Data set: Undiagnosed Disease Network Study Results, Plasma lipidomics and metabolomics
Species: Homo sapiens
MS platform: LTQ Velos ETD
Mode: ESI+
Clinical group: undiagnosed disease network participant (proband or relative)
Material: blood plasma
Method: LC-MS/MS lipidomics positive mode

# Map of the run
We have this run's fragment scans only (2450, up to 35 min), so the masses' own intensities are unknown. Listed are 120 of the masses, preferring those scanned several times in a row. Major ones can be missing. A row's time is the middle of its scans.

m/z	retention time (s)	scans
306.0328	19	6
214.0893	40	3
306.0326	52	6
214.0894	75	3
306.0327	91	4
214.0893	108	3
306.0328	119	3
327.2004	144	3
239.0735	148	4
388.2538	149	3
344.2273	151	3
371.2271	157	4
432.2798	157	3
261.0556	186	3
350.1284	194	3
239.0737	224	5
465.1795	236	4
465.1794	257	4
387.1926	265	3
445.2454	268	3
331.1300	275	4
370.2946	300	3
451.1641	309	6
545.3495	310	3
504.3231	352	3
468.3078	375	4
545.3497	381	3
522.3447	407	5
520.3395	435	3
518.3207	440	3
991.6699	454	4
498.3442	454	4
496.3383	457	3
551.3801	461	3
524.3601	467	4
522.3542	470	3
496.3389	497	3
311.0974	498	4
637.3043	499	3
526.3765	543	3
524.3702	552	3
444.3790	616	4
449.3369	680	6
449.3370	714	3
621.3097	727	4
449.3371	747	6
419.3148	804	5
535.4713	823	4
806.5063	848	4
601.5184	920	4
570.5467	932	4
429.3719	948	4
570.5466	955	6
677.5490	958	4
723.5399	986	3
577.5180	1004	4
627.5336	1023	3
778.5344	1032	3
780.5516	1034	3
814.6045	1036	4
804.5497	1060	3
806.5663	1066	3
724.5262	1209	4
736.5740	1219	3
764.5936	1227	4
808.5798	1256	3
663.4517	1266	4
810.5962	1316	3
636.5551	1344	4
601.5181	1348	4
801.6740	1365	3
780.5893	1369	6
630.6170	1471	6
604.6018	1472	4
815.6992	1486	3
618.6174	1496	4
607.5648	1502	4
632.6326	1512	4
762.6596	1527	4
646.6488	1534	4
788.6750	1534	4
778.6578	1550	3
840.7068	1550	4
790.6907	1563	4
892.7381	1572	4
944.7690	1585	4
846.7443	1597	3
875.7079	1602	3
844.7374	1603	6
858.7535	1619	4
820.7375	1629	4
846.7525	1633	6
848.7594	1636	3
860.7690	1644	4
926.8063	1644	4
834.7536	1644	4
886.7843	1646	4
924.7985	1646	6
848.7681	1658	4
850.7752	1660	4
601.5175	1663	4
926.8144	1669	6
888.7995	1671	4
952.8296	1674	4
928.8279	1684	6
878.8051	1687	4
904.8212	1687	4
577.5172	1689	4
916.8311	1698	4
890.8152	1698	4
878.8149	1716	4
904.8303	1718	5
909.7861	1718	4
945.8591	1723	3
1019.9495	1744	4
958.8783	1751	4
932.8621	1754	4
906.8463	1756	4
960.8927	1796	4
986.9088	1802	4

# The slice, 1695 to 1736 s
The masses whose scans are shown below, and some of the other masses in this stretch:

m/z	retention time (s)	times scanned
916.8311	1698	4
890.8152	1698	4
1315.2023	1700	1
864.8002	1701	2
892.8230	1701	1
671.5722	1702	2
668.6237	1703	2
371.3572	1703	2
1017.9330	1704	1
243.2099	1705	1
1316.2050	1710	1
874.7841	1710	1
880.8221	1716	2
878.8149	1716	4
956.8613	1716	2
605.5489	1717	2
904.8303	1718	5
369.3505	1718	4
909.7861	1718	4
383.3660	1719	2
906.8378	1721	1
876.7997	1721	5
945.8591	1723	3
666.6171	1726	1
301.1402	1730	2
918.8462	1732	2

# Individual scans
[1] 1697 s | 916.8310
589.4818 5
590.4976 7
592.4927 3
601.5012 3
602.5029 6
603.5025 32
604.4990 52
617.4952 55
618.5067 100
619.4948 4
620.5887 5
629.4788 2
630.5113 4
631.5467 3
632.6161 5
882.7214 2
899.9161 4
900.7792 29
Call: Tentative composition C58H110NO6+.

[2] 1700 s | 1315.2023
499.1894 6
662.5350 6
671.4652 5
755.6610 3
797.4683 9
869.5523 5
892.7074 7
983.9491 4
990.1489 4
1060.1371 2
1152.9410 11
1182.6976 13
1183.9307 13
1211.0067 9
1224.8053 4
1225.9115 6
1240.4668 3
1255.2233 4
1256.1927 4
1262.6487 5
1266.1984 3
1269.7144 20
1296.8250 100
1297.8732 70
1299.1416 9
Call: Ion formula C90H156NO4+; adduct and structure open. This ion alone may not settle the call. Much of the strong signal is not assigned to this ion.

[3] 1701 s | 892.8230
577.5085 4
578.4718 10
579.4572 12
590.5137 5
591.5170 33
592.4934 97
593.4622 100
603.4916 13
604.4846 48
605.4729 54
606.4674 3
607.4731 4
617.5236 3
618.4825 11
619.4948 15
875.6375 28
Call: Tentative composition C56H108NO6+. What was isolated is the M+2 isotope of that ion.

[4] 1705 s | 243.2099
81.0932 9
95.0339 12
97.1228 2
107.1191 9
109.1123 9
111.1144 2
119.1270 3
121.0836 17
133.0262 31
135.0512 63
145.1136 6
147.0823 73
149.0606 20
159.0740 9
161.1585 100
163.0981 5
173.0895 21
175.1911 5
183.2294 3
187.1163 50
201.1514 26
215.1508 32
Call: Ion formula C18H27+; adduct and structure open. This scan alone may not settle the call. Much of the strong signal is not assigned to this ion.

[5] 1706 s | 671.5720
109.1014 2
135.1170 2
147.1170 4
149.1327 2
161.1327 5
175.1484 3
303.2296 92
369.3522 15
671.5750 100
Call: A weak lead: CE 18:2, C45H76O2, [M+Na]+. (p = 0.58).
Peaks:
  147.1170 = C11H15+
  161.1327 = C12H17+
  303.2296 = C18H32NaO2+
  369.3522 = C27H45+
  671.5750 = precursor

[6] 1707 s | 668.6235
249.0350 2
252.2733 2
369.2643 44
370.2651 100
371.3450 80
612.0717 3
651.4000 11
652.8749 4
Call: Tentative composition C45H80NO2+. What was isolated is the M+2 isotope of that ion.

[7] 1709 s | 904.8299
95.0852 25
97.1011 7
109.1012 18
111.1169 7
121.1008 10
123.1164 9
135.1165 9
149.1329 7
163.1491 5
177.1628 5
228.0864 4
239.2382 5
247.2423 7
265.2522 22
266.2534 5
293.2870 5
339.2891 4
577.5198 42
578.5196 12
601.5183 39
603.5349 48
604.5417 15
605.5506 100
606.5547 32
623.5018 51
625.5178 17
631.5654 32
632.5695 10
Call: Level 3: TG 54:2 | C57H106O6 | [M+NH4]+.
Peaks:
  95.0852 = C7H11+
  97.1011 = C7H13+
  109.1012 = C8H13+
  111.1169 = C8H15+
  121.1008 = C9H13+
  123.1164 = C9H15+
  135.1165 = C10H15+
  149.1329 = C11H17+
  163.1491 = C12H19+
  228.0864 = C10H14NO5+
  247.2423 = C18H31+
  265.2522 = C18H33O+
  339.2891 = C21H39O3+
  577.5198 = C37H69O4+
  603.5349 = C39H71O4+
  604.5417 = C39H72O4+•
  605.5506 = C39H73O4+
  631.5654 = C41H75O4+

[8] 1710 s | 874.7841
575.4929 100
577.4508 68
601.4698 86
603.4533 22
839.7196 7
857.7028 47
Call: Tentative composition C55H104NO6+. This scan alone may not settle the call.

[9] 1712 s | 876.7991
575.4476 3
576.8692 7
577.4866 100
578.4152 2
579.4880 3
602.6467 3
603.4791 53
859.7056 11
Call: Ion formula C55H106NO6+; adduct and structure open. This scan alone may not settle the call.

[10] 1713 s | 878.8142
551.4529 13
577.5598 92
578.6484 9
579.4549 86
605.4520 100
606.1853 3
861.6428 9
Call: Ion formula C55H108NO6+; adduct and structure open. This scan alone may not settle the call. Much of the strong signal is not assigned to this ion.

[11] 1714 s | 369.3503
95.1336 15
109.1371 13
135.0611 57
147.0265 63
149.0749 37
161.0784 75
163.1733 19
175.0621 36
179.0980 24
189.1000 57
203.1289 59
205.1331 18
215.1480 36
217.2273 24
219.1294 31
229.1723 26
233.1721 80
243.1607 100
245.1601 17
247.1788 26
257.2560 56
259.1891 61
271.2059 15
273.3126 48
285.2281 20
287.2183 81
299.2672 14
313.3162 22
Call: Ion formula C27H45+; adduct and structure open. This scan alone may not settle the call. Much of the strong signal is not assigned to this ion.

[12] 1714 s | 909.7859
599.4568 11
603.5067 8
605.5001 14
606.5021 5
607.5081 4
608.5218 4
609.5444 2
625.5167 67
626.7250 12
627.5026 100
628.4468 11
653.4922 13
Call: Elutes with scan 7, and the two masses fit one molecule, C57H106O6, as [M+NH4]+ there and [M+Na]+ here. So this ion is probably C57H106NaO6+.

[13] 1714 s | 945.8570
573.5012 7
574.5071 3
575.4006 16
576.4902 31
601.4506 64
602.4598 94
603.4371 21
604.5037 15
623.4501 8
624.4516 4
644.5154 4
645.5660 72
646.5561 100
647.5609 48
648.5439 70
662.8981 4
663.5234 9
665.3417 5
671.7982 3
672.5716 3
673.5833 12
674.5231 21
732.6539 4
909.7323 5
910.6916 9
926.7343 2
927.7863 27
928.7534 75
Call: Ion formula C59H113N2O6+; adduct and structure open. This ion alone may not settle the call.

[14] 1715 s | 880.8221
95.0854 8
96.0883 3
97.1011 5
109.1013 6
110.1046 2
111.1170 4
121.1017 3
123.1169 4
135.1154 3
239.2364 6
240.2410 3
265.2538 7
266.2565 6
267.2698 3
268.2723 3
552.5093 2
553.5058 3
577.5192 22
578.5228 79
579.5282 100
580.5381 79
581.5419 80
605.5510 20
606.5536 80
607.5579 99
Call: Ion formula C55H108NO6+; adduct and structure open. What was isolated is the M+2 isotope of that ion.

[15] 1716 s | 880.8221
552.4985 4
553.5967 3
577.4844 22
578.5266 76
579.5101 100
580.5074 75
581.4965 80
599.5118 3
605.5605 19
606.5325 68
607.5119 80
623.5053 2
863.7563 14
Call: Tentative composition C55H108NO6+. What was isolated is the M+2 isotope of that ion.

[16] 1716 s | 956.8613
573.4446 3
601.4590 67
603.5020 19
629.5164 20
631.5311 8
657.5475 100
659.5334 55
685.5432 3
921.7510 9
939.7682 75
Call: Tentative composition C61H114NO6+.

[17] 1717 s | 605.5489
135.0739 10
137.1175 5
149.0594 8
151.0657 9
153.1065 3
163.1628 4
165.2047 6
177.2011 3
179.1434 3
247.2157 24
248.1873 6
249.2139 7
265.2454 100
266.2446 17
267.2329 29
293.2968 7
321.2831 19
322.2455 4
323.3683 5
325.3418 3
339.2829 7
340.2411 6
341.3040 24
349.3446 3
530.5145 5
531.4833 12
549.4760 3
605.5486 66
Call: Tentative composition C39H73O4+. Much of the strong signal is not assigned to this ion.

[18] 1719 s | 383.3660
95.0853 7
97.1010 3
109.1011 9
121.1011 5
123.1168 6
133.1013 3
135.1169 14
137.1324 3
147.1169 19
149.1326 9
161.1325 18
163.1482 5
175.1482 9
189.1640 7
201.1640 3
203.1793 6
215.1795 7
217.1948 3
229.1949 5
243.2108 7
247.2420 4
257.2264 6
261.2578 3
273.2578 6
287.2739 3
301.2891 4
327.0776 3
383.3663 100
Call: Ion formula C28H47+; adduct and structure open. (p = 1.00). Likely class: Steroids and steroid derivatives.
Peaks:
  95.0853 = C7H11+
  97.1010 = C7H13+
  109.1011 = C8H13+
  121.1011 = C9H13+
  123.1168 = C9H15+
  133.1013 = C10H13+
  135.1169 = C10H15+
  137.1324 = C10H17+
  147.1169 = C11H15+
  149.1326 = C11H17+
  161.1325 = C12H17+
  163.1482 = C12H19+
  175.1482 = C13H19+
  189.1640 = C14H21+ loss of C14H26
  201.1640 = C15H21+ loss of C13H26
  203.1793 = C15H23+ loss of C13H24
  215.1795 = C16H23+ loss of C12H24
  217.1948 = C16H25+ loss of C12H22
  229.1949 = C17H25+ loss of C11H22
  243.2108 = C18H27+ loss of C10H20
  247.2420 = C18H31+ loss of C10H16
  257.2264 = C19H29+ loss of C9H18
  261.2578 = C19H33+ loss of C9H14
  273.2578 = C20H33+ loss of C8H14
  287.2739 = C21H35+ loss of C7H12
  301.2891 = C22H37+ loss of C6H10
  383.3663 = precursor

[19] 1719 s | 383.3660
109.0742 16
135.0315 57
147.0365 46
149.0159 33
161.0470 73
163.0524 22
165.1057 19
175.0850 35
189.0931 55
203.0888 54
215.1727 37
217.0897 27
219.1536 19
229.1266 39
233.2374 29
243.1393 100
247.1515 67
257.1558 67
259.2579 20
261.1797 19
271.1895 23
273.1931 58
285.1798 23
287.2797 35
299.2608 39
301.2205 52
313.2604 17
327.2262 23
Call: Ion formula C28H47+; adduct and structure open. This scan alone may not settle the call. Much of the strong signal is not assigned to this ion.

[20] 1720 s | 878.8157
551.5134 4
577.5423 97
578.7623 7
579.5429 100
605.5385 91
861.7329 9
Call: Ion formula C55H108NO6+; adduct and structure open. (p = 0.98). Likely class: Glycerolipids. This scan alone may not settle the call.
Peaks:
  605.5385 = C38H71NO4+•

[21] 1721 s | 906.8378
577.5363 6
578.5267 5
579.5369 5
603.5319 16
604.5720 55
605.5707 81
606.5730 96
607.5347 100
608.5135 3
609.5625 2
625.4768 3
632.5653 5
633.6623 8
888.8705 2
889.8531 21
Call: Ion formula C57H110NO6+; adduct and structure open. What was isolated is the M+2 isotope of that ion.

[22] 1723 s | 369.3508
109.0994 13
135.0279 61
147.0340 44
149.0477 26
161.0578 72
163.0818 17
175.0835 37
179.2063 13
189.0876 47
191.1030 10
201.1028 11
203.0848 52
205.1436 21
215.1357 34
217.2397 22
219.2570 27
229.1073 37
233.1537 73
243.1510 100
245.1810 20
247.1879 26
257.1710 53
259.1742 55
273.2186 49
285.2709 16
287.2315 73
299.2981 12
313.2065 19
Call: Tentative composition C27H45+. This scan alone may not settle the call. Much of the strong signal is not assigned to this ion.

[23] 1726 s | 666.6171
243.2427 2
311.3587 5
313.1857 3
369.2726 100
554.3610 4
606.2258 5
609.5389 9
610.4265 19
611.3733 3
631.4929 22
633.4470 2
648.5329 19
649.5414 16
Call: Tentative composition C45H80NO2+. This scan alone may not settle the call. Much of the strong signal is not assigned to this ion.

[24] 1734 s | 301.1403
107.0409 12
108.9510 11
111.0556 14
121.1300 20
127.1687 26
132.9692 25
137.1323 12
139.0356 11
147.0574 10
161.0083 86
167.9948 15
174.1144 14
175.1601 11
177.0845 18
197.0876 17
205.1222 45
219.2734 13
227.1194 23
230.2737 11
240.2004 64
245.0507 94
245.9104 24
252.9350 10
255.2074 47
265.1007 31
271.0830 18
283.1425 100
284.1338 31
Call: Tentative composition C16H22NaO4+. This scan alone may not settle the call. Much of the strong signal is not assigned to this ion.

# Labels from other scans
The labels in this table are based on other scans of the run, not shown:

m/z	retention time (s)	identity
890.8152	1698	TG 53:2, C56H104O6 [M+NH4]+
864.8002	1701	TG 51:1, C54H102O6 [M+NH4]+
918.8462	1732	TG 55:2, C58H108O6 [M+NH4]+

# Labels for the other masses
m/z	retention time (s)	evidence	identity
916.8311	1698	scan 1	tentatively C58H110NO6+
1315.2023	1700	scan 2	probably C90H156NO4+ (the spectrum may be mixed)
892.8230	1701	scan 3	perhaps an isotope peak of C56H108NO6+
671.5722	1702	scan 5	tentatively CE 18:2, C45H76O2 [M+Na]+
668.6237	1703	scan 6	perhaps an isotope peak of C45H80NO2+
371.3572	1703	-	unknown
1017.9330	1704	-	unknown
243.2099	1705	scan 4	probably C18H27+ (the spectrum may be mixed)
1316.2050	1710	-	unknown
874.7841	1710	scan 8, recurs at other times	tentatively C55H104NO6+ (perhaps background, or a peak's tail)
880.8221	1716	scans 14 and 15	perhaps an isotope peak of C55H108NO6+
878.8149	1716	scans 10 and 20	probably C55H108NO6+ (the spectrum may be mixed)
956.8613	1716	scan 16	tentatively C61H114NO6+
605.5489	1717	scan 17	tentatively C39H73O4+ (the spectrum may be mixed)
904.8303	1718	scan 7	TG 54:2, C57H106O6 [M+NH4]+
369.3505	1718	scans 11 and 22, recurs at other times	probably C27H45+ (the spectrum may be mixed) (perhaps background, or a peak's tail)
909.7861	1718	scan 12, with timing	probably [M+Na]+ of the molecule that gives 904.8303 (TG 54:2)
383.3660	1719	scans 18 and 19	C28H47+
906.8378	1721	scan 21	perhaps an isotope peak of C57H110NO6+
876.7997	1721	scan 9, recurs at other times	probably C55H106NO6+ (perhaps background, or a peak's tail)
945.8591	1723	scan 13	probably C59H113N2O6+
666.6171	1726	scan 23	tentatively C45H80NO2+ (the spectrum may be mixed)
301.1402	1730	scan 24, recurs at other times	tentatively C16H22NaO4+ (the spectrum may be mixed) (perhaps background, or a peak's tail)

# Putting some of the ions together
- At 1718 s, 2 masses probably come from one molecule, TG 54:2 (C57H106O6): 904.8303 [M+NH4]+ and 909.7861 [M+Na]+.